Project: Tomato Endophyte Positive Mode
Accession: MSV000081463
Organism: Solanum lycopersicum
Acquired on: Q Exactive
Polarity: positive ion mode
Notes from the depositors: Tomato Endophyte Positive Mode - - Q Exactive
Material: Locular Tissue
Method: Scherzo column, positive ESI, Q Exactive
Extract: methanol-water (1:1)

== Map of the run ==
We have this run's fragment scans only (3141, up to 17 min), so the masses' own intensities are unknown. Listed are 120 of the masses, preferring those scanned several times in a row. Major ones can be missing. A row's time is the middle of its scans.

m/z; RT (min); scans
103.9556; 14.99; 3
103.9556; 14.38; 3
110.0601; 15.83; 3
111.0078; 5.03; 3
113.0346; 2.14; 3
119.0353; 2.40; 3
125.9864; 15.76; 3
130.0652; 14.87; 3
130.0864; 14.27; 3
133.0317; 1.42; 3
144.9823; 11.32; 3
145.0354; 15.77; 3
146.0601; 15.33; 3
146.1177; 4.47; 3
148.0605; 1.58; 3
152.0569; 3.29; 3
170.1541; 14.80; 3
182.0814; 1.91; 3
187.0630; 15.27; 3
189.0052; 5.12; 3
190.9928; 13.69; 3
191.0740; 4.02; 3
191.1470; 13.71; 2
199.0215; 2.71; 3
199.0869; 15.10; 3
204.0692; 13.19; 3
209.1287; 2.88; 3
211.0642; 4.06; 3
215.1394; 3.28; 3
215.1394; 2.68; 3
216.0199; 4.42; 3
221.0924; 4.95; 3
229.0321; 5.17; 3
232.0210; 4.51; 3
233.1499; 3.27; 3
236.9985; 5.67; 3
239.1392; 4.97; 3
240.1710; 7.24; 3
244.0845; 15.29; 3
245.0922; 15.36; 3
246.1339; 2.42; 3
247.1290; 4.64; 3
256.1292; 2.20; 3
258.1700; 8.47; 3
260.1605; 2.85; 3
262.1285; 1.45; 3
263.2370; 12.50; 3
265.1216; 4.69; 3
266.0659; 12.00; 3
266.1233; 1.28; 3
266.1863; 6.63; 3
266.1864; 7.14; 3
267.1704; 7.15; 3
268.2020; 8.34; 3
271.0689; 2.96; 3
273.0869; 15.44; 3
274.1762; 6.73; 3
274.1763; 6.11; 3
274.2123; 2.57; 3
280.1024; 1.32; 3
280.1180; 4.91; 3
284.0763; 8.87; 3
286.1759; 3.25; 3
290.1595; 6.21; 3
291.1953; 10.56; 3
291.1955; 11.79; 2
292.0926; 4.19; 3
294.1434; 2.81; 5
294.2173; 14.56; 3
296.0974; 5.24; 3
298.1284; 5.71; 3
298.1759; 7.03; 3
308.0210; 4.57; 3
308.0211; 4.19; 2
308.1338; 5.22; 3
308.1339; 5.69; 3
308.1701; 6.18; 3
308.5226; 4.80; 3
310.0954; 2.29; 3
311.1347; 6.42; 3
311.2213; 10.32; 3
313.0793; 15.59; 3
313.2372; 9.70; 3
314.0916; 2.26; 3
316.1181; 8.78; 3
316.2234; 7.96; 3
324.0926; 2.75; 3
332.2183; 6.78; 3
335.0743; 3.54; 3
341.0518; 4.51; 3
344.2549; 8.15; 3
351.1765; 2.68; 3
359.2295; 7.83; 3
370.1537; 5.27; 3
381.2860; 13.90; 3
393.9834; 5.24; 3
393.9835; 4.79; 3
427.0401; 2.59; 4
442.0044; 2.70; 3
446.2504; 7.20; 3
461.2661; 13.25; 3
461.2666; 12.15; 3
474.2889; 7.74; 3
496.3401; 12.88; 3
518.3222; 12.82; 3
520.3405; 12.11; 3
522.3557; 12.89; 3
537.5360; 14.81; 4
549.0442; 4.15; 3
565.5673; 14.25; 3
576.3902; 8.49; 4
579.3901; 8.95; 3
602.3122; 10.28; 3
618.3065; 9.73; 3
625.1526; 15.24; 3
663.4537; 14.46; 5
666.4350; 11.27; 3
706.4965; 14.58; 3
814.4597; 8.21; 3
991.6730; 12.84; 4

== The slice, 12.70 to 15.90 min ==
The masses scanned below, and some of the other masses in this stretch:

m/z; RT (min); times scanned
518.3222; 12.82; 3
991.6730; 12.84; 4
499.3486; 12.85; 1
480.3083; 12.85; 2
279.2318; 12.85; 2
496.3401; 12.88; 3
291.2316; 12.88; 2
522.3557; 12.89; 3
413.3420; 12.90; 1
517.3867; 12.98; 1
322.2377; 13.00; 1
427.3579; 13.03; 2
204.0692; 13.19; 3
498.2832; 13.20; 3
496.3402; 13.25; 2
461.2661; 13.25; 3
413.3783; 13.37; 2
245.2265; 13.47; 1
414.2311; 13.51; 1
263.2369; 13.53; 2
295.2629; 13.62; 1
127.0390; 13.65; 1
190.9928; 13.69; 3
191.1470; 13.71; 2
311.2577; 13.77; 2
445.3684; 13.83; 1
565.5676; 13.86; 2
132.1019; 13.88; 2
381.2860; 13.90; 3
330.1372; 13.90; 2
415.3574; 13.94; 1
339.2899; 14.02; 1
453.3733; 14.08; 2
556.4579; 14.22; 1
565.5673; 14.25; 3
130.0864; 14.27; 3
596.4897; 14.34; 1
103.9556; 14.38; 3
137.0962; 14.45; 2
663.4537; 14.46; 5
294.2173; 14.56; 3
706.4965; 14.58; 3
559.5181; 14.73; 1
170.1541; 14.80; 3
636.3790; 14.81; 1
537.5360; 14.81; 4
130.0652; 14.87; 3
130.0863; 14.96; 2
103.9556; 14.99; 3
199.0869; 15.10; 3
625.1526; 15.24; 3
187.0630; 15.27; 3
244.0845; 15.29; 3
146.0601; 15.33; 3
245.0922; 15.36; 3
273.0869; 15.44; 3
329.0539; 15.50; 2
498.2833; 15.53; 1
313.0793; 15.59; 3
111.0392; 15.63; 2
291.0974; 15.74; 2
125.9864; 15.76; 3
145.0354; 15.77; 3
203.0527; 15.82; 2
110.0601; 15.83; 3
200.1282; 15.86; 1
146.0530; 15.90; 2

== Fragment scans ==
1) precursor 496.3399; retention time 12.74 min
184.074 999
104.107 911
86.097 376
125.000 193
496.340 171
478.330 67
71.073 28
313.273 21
lysophosphatidylcholine; LPC 16:0; C24H50NO7P; [M+H]+. Branching and the place of the chain on the backbone are not determined.
Peak assignments: 496.340 = C24H51NO7P+ (precursor); 478.330 = C24H49NO6P+ (H2O lost); 184.074 = C5H15NO4P+; 125.000 = C2H6O4P+; 104.107 = C5H14NO+; 86.097 = C5H12N+

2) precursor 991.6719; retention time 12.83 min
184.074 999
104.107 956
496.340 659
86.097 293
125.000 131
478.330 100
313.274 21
Comes out with scan 1, and together they fit one molecule, C24H50NO7P, as [M+H]+ there and [2M+H]+ here. The ion is then C48H101N2O14P2+.
Peak assignments: 496.340 = C24H51NO7P+; 478.330 = C24H49NO6P+; 184.074 = C5H15NO4P+; 125.000 = C2H6O4P+; 104.107 = C5H14NO+; 86.097 = C5H12N+

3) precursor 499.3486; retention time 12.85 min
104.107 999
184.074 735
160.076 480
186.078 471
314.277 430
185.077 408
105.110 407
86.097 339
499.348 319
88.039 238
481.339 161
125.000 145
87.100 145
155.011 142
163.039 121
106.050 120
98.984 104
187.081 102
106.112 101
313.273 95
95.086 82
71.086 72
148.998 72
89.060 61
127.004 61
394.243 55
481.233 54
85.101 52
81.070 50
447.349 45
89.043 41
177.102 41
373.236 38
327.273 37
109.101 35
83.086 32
Neutral losses: H2O to 481.339. By mass alone: 106.050 C3H8NO3+, 104.107 C5H14NO+, 95.086 C7H11+, 89.060 C4H9O2+, 88.039 C3H6NO2+, 86.097 C5H12N+, 85.101 C6H13+, 71.086 C5H11+. Commonly read as 104.107 (choline), though other structures fit.

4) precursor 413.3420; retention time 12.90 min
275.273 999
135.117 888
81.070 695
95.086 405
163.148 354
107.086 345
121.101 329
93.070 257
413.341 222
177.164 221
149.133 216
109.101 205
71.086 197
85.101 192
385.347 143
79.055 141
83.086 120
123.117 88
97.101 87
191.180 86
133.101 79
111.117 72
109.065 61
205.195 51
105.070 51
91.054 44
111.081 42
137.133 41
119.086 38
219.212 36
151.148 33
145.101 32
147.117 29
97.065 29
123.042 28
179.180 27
Ion formula C28H45O2+; adduct and structure open. (p = 0.96).
Peak assignments: 413.341 = C28H45O2+ (precursor); 385.347 = C27H45O+ (CO lost); 275.273 = C20H35+; 205.195 = C15H25+; 191.180 = C14H23+; 177.164 = C13H21+; 163.148 = C12H19+; 149.133 = C11H17+; 137.133 = C10H17+; 135.117 = C10H15+; 133.101 = C10H13+; 123.117 = C9H15+; 121.101 = C9H13+; 111.117 = C8H15+; 111.081 = C7H11O+; 109.101 = C8H13+; 109.065 = C7H9O+; 107.086 = C8H11+; 105.070 = C8H9+; 97.101 = C7H13+; 95.086 = C7H11+; 93.070 = C7H9+; 91.054 = C7H7+; 85.101 = C6H13+; 83.086 = C6H11+; 81.070 = C6H9+; 79.055 = C6H7+; 71.086 = C5H11+

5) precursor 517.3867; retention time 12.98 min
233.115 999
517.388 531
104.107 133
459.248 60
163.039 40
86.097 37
Best ion formula, uncertain: C30H54NaO5+. This ion alone may not settle the call. (p = 0.71).
Peak assignments: 517.388 = C30H54NaO5+ (precursor); 233.115 = C12H18NaO3+; 163.039 = C9H7O3+

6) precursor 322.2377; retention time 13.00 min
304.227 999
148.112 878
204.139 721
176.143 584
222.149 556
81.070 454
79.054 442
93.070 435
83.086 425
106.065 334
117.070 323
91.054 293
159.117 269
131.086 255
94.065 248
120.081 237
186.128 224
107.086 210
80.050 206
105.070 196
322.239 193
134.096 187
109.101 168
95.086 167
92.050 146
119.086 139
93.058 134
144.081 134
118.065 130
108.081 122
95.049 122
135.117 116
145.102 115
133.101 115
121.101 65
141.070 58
Likely formula C19H31NO3 ([M+H]+, ion C19H32NO3+). (p = 0.78).
Peak assignments: 322.239 = C19H32NO3+ (precursor); 304.227 = C19H30NO2+ (H2O lost); 222.149 = C13H20NO2+; 204.139 = C13H18NO+; 176.143 = C12H18N+; 159.117 = C12H15+; 148.112 = C10H14N+; 145.102 = C11H13+; 144.081 = C10H10N+; 141.070 = C11H9+; 135.117 = C10H15+; 134.096 = C9H12N+; 133.101 = C10H13+; 131.086 = C10H11+; 121.101 = C9H13+; 120.081 = C8H10N+; 119.086 = C9H11+; 118.065 = C8H8N+; 117.070 = C9H9+; 109.101 = C8H13+; 108.081 = C7H10N+; 107.086 = C8H11+; 106.065 = C7H8N+; 105.070 = C8H9+; 95.086 = C7H11+; 95.049 = C6H7O+; 94.065 = C6H8N+; 93.070 = C7H9+; 93.058 = C6H7N+•; 92.050 = C6H6N+; 91.054 = C7H7+; 83.086 = C6H11+; 81.070 = C6H9+; 80.050 = C5H6N+; 79.054 = C6H7+

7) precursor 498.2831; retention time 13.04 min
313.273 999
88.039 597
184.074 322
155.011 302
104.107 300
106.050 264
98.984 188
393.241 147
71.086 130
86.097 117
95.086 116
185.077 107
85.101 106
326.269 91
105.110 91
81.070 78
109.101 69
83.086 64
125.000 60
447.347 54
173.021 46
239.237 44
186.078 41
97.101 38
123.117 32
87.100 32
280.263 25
Probably LPS 16:0, C22H44NO9P, as [M+H]+. (p = 0.85).
Peak assignments: 393.241 = C19H38O6P+; 326.269 = C19H36NO3+; 313.273 = C19H37O3+; 239.237 = C16H31O+; 184.074 = C5H15NO4P+; 173.021 = C3H10O6P+; 155.011 = C3H8O5P+; 125.000 = C2H6O4P+; 109.101 = C8H13+; 106.050 = C3H8NO3+; 104.107 = C5H14NO+; 98.984 = H4O4P+; 95.086 = C7H11+; 88.039 = C3H6NO2+; 86.097 = C5H12N+; 85.101 = C6H13+; 83.086 = C6H11+; 81.070 = C6H9+; 71.086 = C5H11+

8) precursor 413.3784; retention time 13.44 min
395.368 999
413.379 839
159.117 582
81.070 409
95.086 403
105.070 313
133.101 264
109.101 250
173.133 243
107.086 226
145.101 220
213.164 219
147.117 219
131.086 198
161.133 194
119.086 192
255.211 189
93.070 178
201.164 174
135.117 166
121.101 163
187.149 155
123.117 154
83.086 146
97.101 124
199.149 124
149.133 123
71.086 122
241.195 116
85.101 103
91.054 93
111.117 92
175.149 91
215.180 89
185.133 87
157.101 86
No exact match. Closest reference: 7alpha-Hydroxycholesterol, CC(C)CCCC(C)C1CCC2C3C(O)C=C4CC(O)CCC4(C)C3CCC12C ([M+H-H2O]+ 385.3465), shifted by +28.0313 (+C2H4). That gives C29H49O+.
Peak assignments: 413.379 = C29H49O+ (precursor); 395.368 = C29H47+ (H2O lost); 255.211 = C19H27+; 241.195 = C18H25+; 215.180 = C16H23+; 213.164 = C16H21+; 201.164 = C15H21+; 199.149 = C15H19+; 187.149 = C14H19+; 185.133 = C14H17+; 175.149 = C13H19+; 173.133 = C13H17+; 161.133 = C12H17+; 159.117 = C12H15+; 157.101 = C12H13+; 149.133 = C11H17+; 147.117 = C11H15+; 145.101 = C11H13+; 135.117 = C10H15+; 133.101 = C10H13+; 131.086 = C10H11+; 123.117 = C9H15+; 121.101 = C9H13+; 119.086 = C9H11+; 111.117 = C8H15+; 109.101 = C8H13+; 107.086 = C8H11+; 105.070 = C8H9+; 97.101 = C7H13+; 95.086 = C7H11+; 93.070 = C7H9+; 91.054 = C7H7+; 85.101 = C6H13+; 83.086 = C6H11+; 81.070 = C6H9+; 71.086 = C5H11+

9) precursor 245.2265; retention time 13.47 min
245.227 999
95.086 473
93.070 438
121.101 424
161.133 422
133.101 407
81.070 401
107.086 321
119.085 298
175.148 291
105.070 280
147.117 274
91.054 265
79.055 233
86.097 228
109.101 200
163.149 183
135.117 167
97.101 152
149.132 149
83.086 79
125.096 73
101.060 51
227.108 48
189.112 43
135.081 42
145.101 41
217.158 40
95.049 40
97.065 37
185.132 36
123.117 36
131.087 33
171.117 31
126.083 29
By mass alone: 163.149 C12H19+, 161.133 C12H17+, 149.132 C11H17+, 147.117 C11H15+, 145.101 C11H13+, 135.117 C10H15+, 133.101 C10H13+, 123.117 C9H15+, 121.101 C9H13+, 119.085 C9H11+, 109.101 C8H13+, 107.086 C8H11+, 105.070 C8H9+, 97.101 C7H13+, 95.086 C7H11+, 93.070 C7H9+, 91.054 C7H7+, 83.086 C6H11+, 81.070 C6H9+, 79.055 C6H7+. Commonly read as 91.054 (benzyl or tropylium), though other structures fit.

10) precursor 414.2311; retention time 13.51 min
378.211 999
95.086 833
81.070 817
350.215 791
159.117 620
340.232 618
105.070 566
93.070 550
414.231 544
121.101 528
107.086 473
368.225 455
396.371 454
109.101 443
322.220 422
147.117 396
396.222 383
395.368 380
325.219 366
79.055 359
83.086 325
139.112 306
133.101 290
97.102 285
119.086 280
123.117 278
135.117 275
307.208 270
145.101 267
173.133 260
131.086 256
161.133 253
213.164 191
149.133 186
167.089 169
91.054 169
Likely formula C21H35NO5S ([M+H]+, ion C21H36NO5S+). (p = 0.76).
Peak assignments: 414.231 = C21H36NO5S+ (precursor); 396.222 = C21H34NO4S+ (H2O lost); 378.211 = C21H32NO3S+ (2 H2O lost); 368.225 = C20H34NO3S+ (CH2O2 lost); 350.215 = C20H32NO2S+ (CH2O2 + H2O lost); 340.232 = C19H34NO2S+ (C2H2O3 lost); 325.219 = C19H33O2S+ (C2H3NO3 lost); 322.220 = C19H32NOS+ (C2H4O4 lost); 213.164 = C16H21+; 173.133 = C13H17+; 167.089 = C10H15S+; 161.133 = C12H17+; 159.117 = C12H15+; 149.133 = C11H17+; 147.117 = C11H15+; 145.101 = C11H13+; 139.112 = C9H15O+; 135.117 = C10H15+; 133.101 = C10H13+; 131.086 = C10H11+; 123.117 = C9H15+; 121.101 = C9H13+; 119.086 = C9H11+; 109.101 = C8H13+; 107.086 = C8H11+; 105.070 = C8H9+; 97.102 = C7H13+; 95.086 = C7H11+; 93.070 = C7H9+; 91.054 = C7H7+; 83.086 = C6H11+; 81.070 = C6H9+; 79.055 = C6H7+

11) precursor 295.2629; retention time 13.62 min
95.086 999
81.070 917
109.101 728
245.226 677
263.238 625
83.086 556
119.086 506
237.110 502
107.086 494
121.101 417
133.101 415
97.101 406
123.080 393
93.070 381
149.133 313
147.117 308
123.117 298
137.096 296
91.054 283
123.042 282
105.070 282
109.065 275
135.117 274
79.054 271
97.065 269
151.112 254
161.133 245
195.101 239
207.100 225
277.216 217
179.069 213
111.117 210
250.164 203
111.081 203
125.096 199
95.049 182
Ion formula C19H35O2+; adduct and structure open. (p = 1.00).
Peak assignments: 263.238 = C18H31O+ (CH4O lost); 245.226 = C18H29+; 161.133 = C12H17+; 151.112 = C10H15O+; 149.133 = C11H17+; 147.117 = C11H15+; 137.096 = C9H13O+; 135.117 = C10H15+; 133.101 = C10H13+; 125.096 = C8H13O+; 123.117 = C9H15+; 123.080 = C8H11O+; 121.101 = C9H13+; 119.086 = C9H11+; 111.117 = C8H15+; 111.081 = C7H11O+; 109.101 = C8H13+; 109.065 = C7H9O+; 107.086 = C8H11+; 105.070 = C8H9+; 97.101 = C7H13+; 97.065 = C6H9O+; 95.086 = C7H11+; 95.049 = C6H7O+; 93.070 = C7H9+; 91.054 = C7H7+; 83.086 = C6H11+; 81.070 = C6H9+; 79.054 = C6H7+

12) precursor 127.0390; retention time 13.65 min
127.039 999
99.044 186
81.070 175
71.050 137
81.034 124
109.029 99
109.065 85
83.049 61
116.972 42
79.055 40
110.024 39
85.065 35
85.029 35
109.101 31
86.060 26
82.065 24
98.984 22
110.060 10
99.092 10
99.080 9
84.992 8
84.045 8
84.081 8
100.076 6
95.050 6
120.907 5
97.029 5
Best ion formula, uncertain: C6H7O3+. Possibly formed in the source. (p = 0.73).
Peak assignments: 127.039 = C6H7O3+ (precursor); 109.029 = C6H5O2+ (H2O lost); 99.044 = C5H7O2+ (CO lost); 85.029 = C4H5O2+ (C2H2O lost); 84.992 = C3HO3+ (C3H6 lost); 83.049 = C5H7O+ (CO2 lost); 81.034 = C5H5O+ (CH2O2 lost); 71.050 = C4H7O+ (C2O2 lost)

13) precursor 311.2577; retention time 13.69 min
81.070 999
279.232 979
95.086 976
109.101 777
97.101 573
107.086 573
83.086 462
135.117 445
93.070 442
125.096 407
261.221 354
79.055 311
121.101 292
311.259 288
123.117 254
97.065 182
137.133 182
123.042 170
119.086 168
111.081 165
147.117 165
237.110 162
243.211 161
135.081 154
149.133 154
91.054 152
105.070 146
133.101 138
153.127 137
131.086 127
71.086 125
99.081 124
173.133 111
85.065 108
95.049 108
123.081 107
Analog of FA 18:2;O; mass difference +14.0157, +CH2. Formula C19H34O3, [M+H]+. Likely change: one more CH2 (methylated form or homolog). Treat the relationship as a lead only.
Peak assignments: 311.259 = C19H35O3+ (precursor); 279.232 = C18H31O2+ (CH4O lost); 261.221 = C18H29O+; 243.211 = C18H27+; 153.127 = C10H17O+; 149.133 = C11H17+; 147.117 = C11H15+; 137.133 = C10H17+; 135.117 = C10H15+; 135.081 = C9H11O+; 133.101 = C10H13+; 131.086 = C10H11+; 125.096 = C8H13O+; 123.117 = C9H15+; 121.101 = C9H13+; 119.086 = C9H11+; 111.081 = C7H11O+; 109.101 = C8H13+; 107.086 = C8H11+; 105.070 = C8H9+; 99.081 = C6H11O+; 97.101 = C7H13+; 97.065 = C6H9O+; 95.086 = C7H11+; 93.070 = C7H9+; 91.054 = C7H7+; 85.065 = C5H9O+; 83.086 = C6H11+; 81.070 = C6H9+; 79.055 = C6H7+; 71.086 = C5H11+

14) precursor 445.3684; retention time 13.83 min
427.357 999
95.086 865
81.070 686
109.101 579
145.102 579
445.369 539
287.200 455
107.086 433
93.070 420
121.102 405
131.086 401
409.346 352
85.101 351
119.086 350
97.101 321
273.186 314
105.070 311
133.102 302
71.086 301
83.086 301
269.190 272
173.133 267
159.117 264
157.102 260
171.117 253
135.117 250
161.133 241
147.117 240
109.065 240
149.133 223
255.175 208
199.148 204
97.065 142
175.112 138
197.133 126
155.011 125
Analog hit: cholestan-6-oxo-3,5-diol (LMST01010126) | CC(C)CCCC(C)C1CCC2C3CC(=O)C4(O)CC(O)CCC4(C)C3CCC12C | [M+H-H2O]+ | delta +44.0262 | +C2H4O. That gives C29H49O3+. The scaffold is a hypothesis.
Peak assignments: 445.369 = C29H49O3+ (precursor); 427.357 = C29H47O2+ (H2O lost); 409.346 = C29H45O+ (2 H2O lost); 199.148 = C15H19+; 175.112 = C12H15O+; 173.133 = C13H17+; 171.117 = C13H15+; 161.133 = C12H17+; 159.117 = C12H15+; 157.102 = C12H13+; 149.133 = C11H17+; 147.117 = C11H15+; 145.102 = C11H13+; 135.117 = C10H15+; 133.102 = C10H13+; 131.086 = C10H11+; 121.102 = C9H13+; 119.086 = C9H11+; 109.101 = C8H13+; 107.086 = C8H11+; 105.070 = C8H9+; 97.101 = C7H13+; 95.086 = C7H11+; 93.070 = C7H9+; 83.086 = C6H11+; 81.070 = C6H9+; 71.086 = C5H11+

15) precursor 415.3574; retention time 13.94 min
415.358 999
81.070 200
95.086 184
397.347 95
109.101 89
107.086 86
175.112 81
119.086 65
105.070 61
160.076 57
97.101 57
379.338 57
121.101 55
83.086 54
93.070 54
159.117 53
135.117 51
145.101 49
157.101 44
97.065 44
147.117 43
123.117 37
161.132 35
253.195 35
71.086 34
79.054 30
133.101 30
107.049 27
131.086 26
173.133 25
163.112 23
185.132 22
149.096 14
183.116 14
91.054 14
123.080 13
Likely formula C28H46O2 ([M+H]+, ion C28H47O2+). (p = 0.92).
Candidates for C28H46O2 [M+H]+, with the chance of each: CC(C)C(C)CCC(C)C1CCC2C3CC(=O)C4=CC(O)CCC4(C)C3CCC12C (0.06); CCC(CCCC1CCC2C3C(=O)C=C4CC(O)CCC4(C)C3CCC12C)C(C)C (0.05); something else (0.89)
Peak assignments: 415.358 = C28H47O2+ (precursor); 397.347 = C28H45O+ (H2O lost); 379.338 = C28H43+ (2 H2O lost); 185.132 = C14H17+; 183.116 = C14H15+; 175.112 = C12H15O+; 173.133 = C13H17+; 163.112 = C11H15O+; 161.132 = C12H17+; 159.117 = C12H15+; 157.101 = C12H13+; 149.096 = C10H13O+; 147.117 = C11H15+; 145.101 = C11H13+; 135.117 = C10H15+; 133.101 = C10H13+; 131.086 = C10H11+; 123.117 = C9H15+; 123.080 = C8H11O+; 121.101 = C9H13+; 119.086 = C9H11+; 109.101 = C8H13+; 107.086 = C8H11+; 107.049 = C7H7O+; 105.070 = C8H9+; 97.101 = C7H13+; 97.065 = C6H9O+; 95.086 = C7H11+; 93.070 = C7H9+; 91.054 = C7H7+; 83.086 = C6H11+; 81.070 = C6H9+; 79.054 = C6H7+; 71.086 = C5H11+

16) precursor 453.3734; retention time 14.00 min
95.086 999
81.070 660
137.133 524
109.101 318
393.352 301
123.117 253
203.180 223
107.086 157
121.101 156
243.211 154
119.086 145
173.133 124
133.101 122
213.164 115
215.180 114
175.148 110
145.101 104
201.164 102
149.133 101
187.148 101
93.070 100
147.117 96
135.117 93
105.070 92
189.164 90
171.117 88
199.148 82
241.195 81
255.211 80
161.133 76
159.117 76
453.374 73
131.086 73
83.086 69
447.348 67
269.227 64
Ion formula C31H49O2+; adduct and structure open. (p = 1.00).
Peak assignments: 453.374 = C31H49O2+ (precursor); 393.352 = C29H45+ (C2H4O2 lost); 269.227 = C20H29+; 255.211 = C19H27+; 243.211 = C18H27+; 241.195 = C18H25+; 215.180 = C16H23+; 213.164 = C16H21+; 203.180 = C15H23+; 201.164 = C15H21+; 199.148 = C15H19+; 189.164 = C14H21+; 187.148 = C14H19+; 175.148 = C13H19+; 173.133 = C13H17+; 171.117 = C13H15+; 161.133 = C12H17+; 159.117 = C12H15+; 149.133 = C11H17+; 147.117 = C11H15+; 145.101 = C11H13+; 137.133 = C10H17+; 135.117 = C10H15+; 133.101 = C10H13+; 131.086 = C10H11+; 123.117 = C9H15+; 121.101 = C9H13+; 119.086 = C9H11+; 109.101 = C8H13+; 107.086 = C8H11+; 105.070 = C8H9+; 95.086 = C7H11+; 93.070 = C7H9+; 83.086 = C6H11+; 81.070 = C6H9+

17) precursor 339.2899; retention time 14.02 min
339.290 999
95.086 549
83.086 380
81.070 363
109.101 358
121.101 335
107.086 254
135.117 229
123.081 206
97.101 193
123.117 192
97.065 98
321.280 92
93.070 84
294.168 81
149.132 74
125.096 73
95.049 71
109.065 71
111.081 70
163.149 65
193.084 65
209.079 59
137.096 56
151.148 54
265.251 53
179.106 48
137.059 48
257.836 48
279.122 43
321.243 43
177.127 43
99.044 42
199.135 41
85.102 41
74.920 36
Ion formula C21H39O3+; adduct and structure open. (p = 1.00). Likely class: Glycerolipids.
Peak assignments: 339.290 = C21H39O3+ (precursor); 321.280 = C21H37O2+ (H2O lost); 179.106 = C11H15O2+; 177.127 = C12H17O+; 163.149 = C12H19+; 151.148 = C11H19+; 149.132 = C11H17+; 137.096 = C9H13O+; 135.117 = C10H15+; 125.096 = C8H13O+; 123.117 = C9H15+; 123.081 = C8H11O+; 121.101 = C9H13+; 111.081 = C7H11O+; 109.101 = C8H13+; 109.065 = C7H9O+; 107.086 = C8H11+; 99.044 = C5H7O2+; 97.101 = C7H13+; 97.065 = C6H9O+; 95.086 = C7H11+; 95.049 = C6H7O+; 93.070 = C7H9+; 85.102 = C6H13+; 83.086 = C6H11+; 81.070 = C6H9+

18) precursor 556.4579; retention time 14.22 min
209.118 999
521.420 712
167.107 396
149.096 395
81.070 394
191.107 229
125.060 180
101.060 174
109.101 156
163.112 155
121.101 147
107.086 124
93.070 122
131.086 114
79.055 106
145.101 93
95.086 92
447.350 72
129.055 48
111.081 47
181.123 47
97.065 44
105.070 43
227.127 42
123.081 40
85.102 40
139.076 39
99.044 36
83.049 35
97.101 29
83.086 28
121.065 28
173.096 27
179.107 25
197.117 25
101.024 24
Likely formula C32H58O6 ([M+NH4]+, ion C32H62NO6+). (p = 0.74).
Peak assignments: 521.420 = C32H57O5+ (H2O + NH3 lost); 227.127 = C12H19O4+; 209.118 = C12H17O3+; 191.107 = C12H15O2+; 181.123 = C11H17O2+; 167.107 = C10H15O2+; 163.112 = C11H15O+; 149.096 = C10H13O+; 145.101 = C11H13+; 131.086 = C10H11+; 129.055 = C6H9O3+; 125.060 = C7H9O2+; 123.081 = C8H11O+; 121.101 = C9H13+; 111.081 = C7H11O+; 109.101 = C8H13+; 107.086 = C8H11+; 105.070 = C8H9+; 101.060 = C5H9O2+; 97.065 = C6H9O+; 95.086 = C7H11+; 93.070 = C7H9+; 81.070 = C6H9+; 79.055 = C6H7+

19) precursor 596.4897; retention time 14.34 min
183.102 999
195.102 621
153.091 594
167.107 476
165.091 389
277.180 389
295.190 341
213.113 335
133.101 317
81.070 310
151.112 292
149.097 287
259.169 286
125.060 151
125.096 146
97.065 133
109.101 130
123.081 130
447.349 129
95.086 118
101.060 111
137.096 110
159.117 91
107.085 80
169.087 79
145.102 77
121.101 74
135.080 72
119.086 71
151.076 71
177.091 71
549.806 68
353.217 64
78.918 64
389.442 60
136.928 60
Likely formula C35H62O6 ([M+NH4]+, ion C35H66NO6+). (p = 0.92).
Peak assignments: 295.190 = C17H27O4+; 277.180 = C17H25O3+; 259.169 = C17H23O2+; 213.113 = C11H17O4+; 195.102 = C11H15O3+; 183.102 = C10H15O3+; 177.091 = C11H13O2+; 169.087 = C9H13O3+; 167.107 = C10H15O2+; 165.091 = C10H13O2+; 159.117 = C12H15+; 153.091 = C9H13O2+; 151.112 = C10H15O+; 151.076 = C9H11O2+; 149.097 = C10H13O+; 145.102 = C11H13+; 137.096 = C9H13O+; 133.101 = C10H13+; 125.096 = C8H13O+; 125.060 = C7H9O2+; 123.081 = C8H11O+; 121.101 = C9H13+; 119.086 = C9H11+; 109.101 = C8H13+; 107.085 = C8H11+; 101.060 = C5H9O2+; 97.065 = C6H9O+; 95.086 = C7H11+; 81.070 = C6H9+

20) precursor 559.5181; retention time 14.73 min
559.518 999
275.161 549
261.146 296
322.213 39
Ion formula C34H68N2NaO2+; adduct and structure open. This ion alone may not settle the call.

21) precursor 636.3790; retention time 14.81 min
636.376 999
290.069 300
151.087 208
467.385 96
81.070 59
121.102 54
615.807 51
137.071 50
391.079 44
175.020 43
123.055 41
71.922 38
By mass alone: 151.087 C8H11N2O+, 137.071 C7H9N2O+, 81.070 C6H9+.

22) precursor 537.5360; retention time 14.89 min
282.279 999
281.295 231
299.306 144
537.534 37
[M+H]+ of C34H68N2O2; probably N-[2-(hexadecanoylamino)ethyl]hexadecanamide, CCCCCCCCCCCCCCCC(=O)NCCNC(=O)CCCCCCCCCCCCCCC or a near isomer. (p = 0.73).
Peak assignments: 537.534 = C34H69N2O2+ (precursor); 299.306 = C18H39N2O+; 282.279 = C18H36NO+; 281.295 = C18H37N2+

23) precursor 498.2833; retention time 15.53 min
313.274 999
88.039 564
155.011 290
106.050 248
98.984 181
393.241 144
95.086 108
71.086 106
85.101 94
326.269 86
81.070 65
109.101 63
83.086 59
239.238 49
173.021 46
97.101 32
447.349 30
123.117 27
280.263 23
A weak lead: LPS 16:0, C22H44NO9P, [M+H]+. (p = 0.55).
Peak assignments: 393.241 = C19H38O6P+; 326.269 = C19H36NO3+; 313.274 = C19H37O3+; 239.238 = C16H31O+; 173.021 = C3H10O6P+; 155.011 = C3H8O5P+; 109.101 = C8H13+; 106.050 = C3H8NO3+; 98.984 = H4O4P+; 95.086 = C7H11+; 88.039 = C3H6NO2+; 85.101 = C6H13+; 83.086 = C6H11+; 81.070 = C6H9+; 71.086 = C5H11+

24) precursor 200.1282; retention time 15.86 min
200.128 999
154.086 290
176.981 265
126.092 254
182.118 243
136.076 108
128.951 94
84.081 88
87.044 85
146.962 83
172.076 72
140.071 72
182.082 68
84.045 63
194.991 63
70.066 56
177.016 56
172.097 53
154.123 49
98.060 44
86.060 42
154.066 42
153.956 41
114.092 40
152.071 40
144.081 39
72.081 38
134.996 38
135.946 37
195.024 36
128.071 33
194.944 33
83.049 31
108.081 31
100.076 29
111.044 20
Ion formula C10H18NO3+; adduct and structure open. (p = 1.00).
Peak assignments: 200.128 = C10H18NO3+ (precursor); 182.118 = C10H16NO2+ (H2O lost); 172.097 = C8H14NO3+ (C2H4 lost); 154.123 = C9H16NO+ (CH2O2 lost); 154.086 = C8H12NO2+ (C2H6O lost); 152.071 = C8H10NO2+; 140.071 = C7H10NO2+ (C3H8O lost); 136.076 = C8H10NO+; 128.071 = C6H10NO2+ (C4H8O lost); 126.092 = C7H12NO+ (C3H6O2 lost); 114.092 = C6H12NO+ (C4H6O2 lost); 111.044 = C6H7O2+ (C4H11NO lost); 108.081 = C7H10N+ (C3H8O3 lost); 100.076 = C5H10NO+; 98.060 = C5H8NO+; 87.044 = C4H7O2+; 86.060 = C4H8NO+; 84.081 = C5H10N+; 84.045 = C4H6NO+; 83.049 = C5H7O+; 72.081 = C4H10N+; 70.066 = C4H8N+

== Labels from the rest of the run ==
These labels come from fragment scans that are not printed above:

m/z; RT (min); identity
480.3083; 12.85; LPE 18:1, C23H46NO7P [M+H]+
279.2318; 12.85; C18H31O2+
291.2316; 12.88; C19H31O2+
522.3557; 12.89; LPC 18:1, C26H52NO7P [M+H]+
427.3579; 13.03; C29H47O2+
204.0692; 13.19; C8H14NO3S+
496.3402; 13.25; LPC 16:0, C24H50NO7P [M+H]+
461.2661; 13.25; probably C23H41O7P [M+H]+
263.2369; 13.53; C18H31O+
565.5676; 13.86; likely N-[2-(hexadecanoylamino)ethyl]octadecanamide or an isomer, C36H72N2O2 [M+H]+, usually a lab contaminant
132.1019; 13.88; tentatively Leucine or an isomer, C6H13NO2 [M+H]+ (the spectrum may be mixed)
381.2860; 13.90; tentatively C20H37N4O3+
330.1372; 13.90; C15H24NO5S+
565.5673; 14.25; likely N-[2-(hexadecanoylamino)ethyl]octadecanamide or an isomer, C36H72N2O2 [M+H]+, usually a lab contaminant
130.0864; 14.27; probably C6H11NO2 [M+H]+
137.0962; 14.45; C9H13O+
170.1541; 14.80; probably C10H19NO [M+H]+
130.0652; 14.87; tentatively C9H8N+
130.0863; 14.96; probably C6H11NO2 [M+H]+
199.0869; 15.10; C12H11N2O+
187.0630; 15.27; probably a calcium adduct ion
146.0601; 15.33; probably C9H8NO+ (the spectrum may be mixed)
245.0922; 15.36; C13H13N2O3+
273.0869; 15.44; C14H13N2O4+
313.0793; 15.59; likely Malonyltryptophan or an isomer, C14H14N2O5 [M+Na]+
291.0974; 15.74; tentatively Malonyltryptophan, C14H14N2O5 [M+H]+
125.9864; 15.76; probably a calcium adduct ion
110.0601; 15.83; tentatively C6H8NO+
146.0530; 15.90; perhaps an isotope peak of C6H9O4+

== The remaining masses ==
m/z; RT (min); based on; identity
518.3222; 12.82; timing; probably [M+Na]+ of the molecule that gives 496.3401 (LPC 16:0)
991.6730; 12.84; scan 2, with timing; probably [2M+H]+ of the molecule that gives 496.3401 (LPC 16:0)
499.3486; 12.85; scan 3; unknown
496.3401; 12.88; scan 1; LPC 16:0, C24H50NO7P [M+H]+
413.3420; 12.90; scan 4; C28H45O2+
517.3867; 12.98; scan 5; tentatively C30H54NaO5+
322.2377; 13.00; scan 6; probably C19H31NO3 [M+H]+
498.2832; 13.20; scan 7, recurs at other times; likely LPS 16:0, C22H44NO9P [M+H]+ (perhaps background, or a peak's tail)
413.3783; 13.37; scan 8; C29H49O+
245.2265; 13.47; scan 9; unknown
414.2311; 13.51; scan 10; probably C21H35NO5S [M+H]+
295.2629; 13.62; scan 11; C19H35O2+
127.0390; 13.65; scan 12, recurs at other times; tentatively C6H7O3+ (perhaps background, or a peak's tail)
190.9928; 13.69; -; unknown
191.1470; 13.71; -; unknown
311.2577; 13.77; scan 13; probably C19H34O3 [M+H]+
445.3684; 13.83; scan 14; C29H49O3+
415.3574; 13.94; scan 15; probably C28H46O2 [M+H]+
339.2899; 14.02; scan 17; C21H39O3+
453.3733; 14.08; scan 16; C31H49O2+
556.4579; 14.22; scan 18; probably C32H58O6 [M+NH4]+
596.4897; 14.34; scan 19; probably C35H62O6 [M+NH4]+
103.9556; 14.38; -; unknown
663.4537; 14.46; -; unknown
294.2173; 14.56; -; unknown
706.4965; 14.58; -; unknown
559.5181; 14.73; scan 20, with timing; probably [M+Na]+ of the molecule that gives 537.5360 (likely N-[2-(hexadecanoylamino)ethyl]hexadecanamide or an isomer), usually a lab contaminant
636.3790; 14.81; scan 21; unknown
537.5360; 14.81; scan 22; likely N-[2-(hexadecanoylamino)ethyl]hexadecanamide or an isomer, C34H68N2O2 [M+H]+, usually a lab contaminant
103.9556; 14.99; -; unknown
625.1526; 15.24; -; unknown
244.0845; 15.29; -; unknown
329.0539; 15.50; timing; probably [M+K]+ of the molecule that gives 313.0793 (likely Malonyltryptophan or an isomer)
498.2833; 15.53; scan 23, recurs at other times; tentatively LPS 16:0, C22H44NO9P [M+H]+ (perhaps background, or a peak's tail)
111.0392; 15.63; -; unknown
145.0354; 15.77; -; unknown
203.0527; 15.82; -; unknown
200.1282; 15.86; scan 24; C10H18NO3+

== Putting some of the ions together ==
- At 12.88 min, 3 masses probably come from one molecule, LPC 16:0 (C24H50NO7P): 496.3401 [M+H]+, 518.3222 [M+Na]+ and 991.6730 [2M+H]+.
- At 14.81 min, 2 masses probably come from one molecule, likely N-[2-(hexadecanoylamino)ethyl]hexadecanamide or an isomer (C34H68N2O2), usually a lab contaminant: 537.5360 [M+H]+ and 559.5181 [M+Na]+.
- At 15.59 min, 2 masses probably come from one molecule, likely Malonyltryptophan or an isomer (C14H14N2O5): 313.0793 [M+Na]+ and 329.0539 [M+K]+.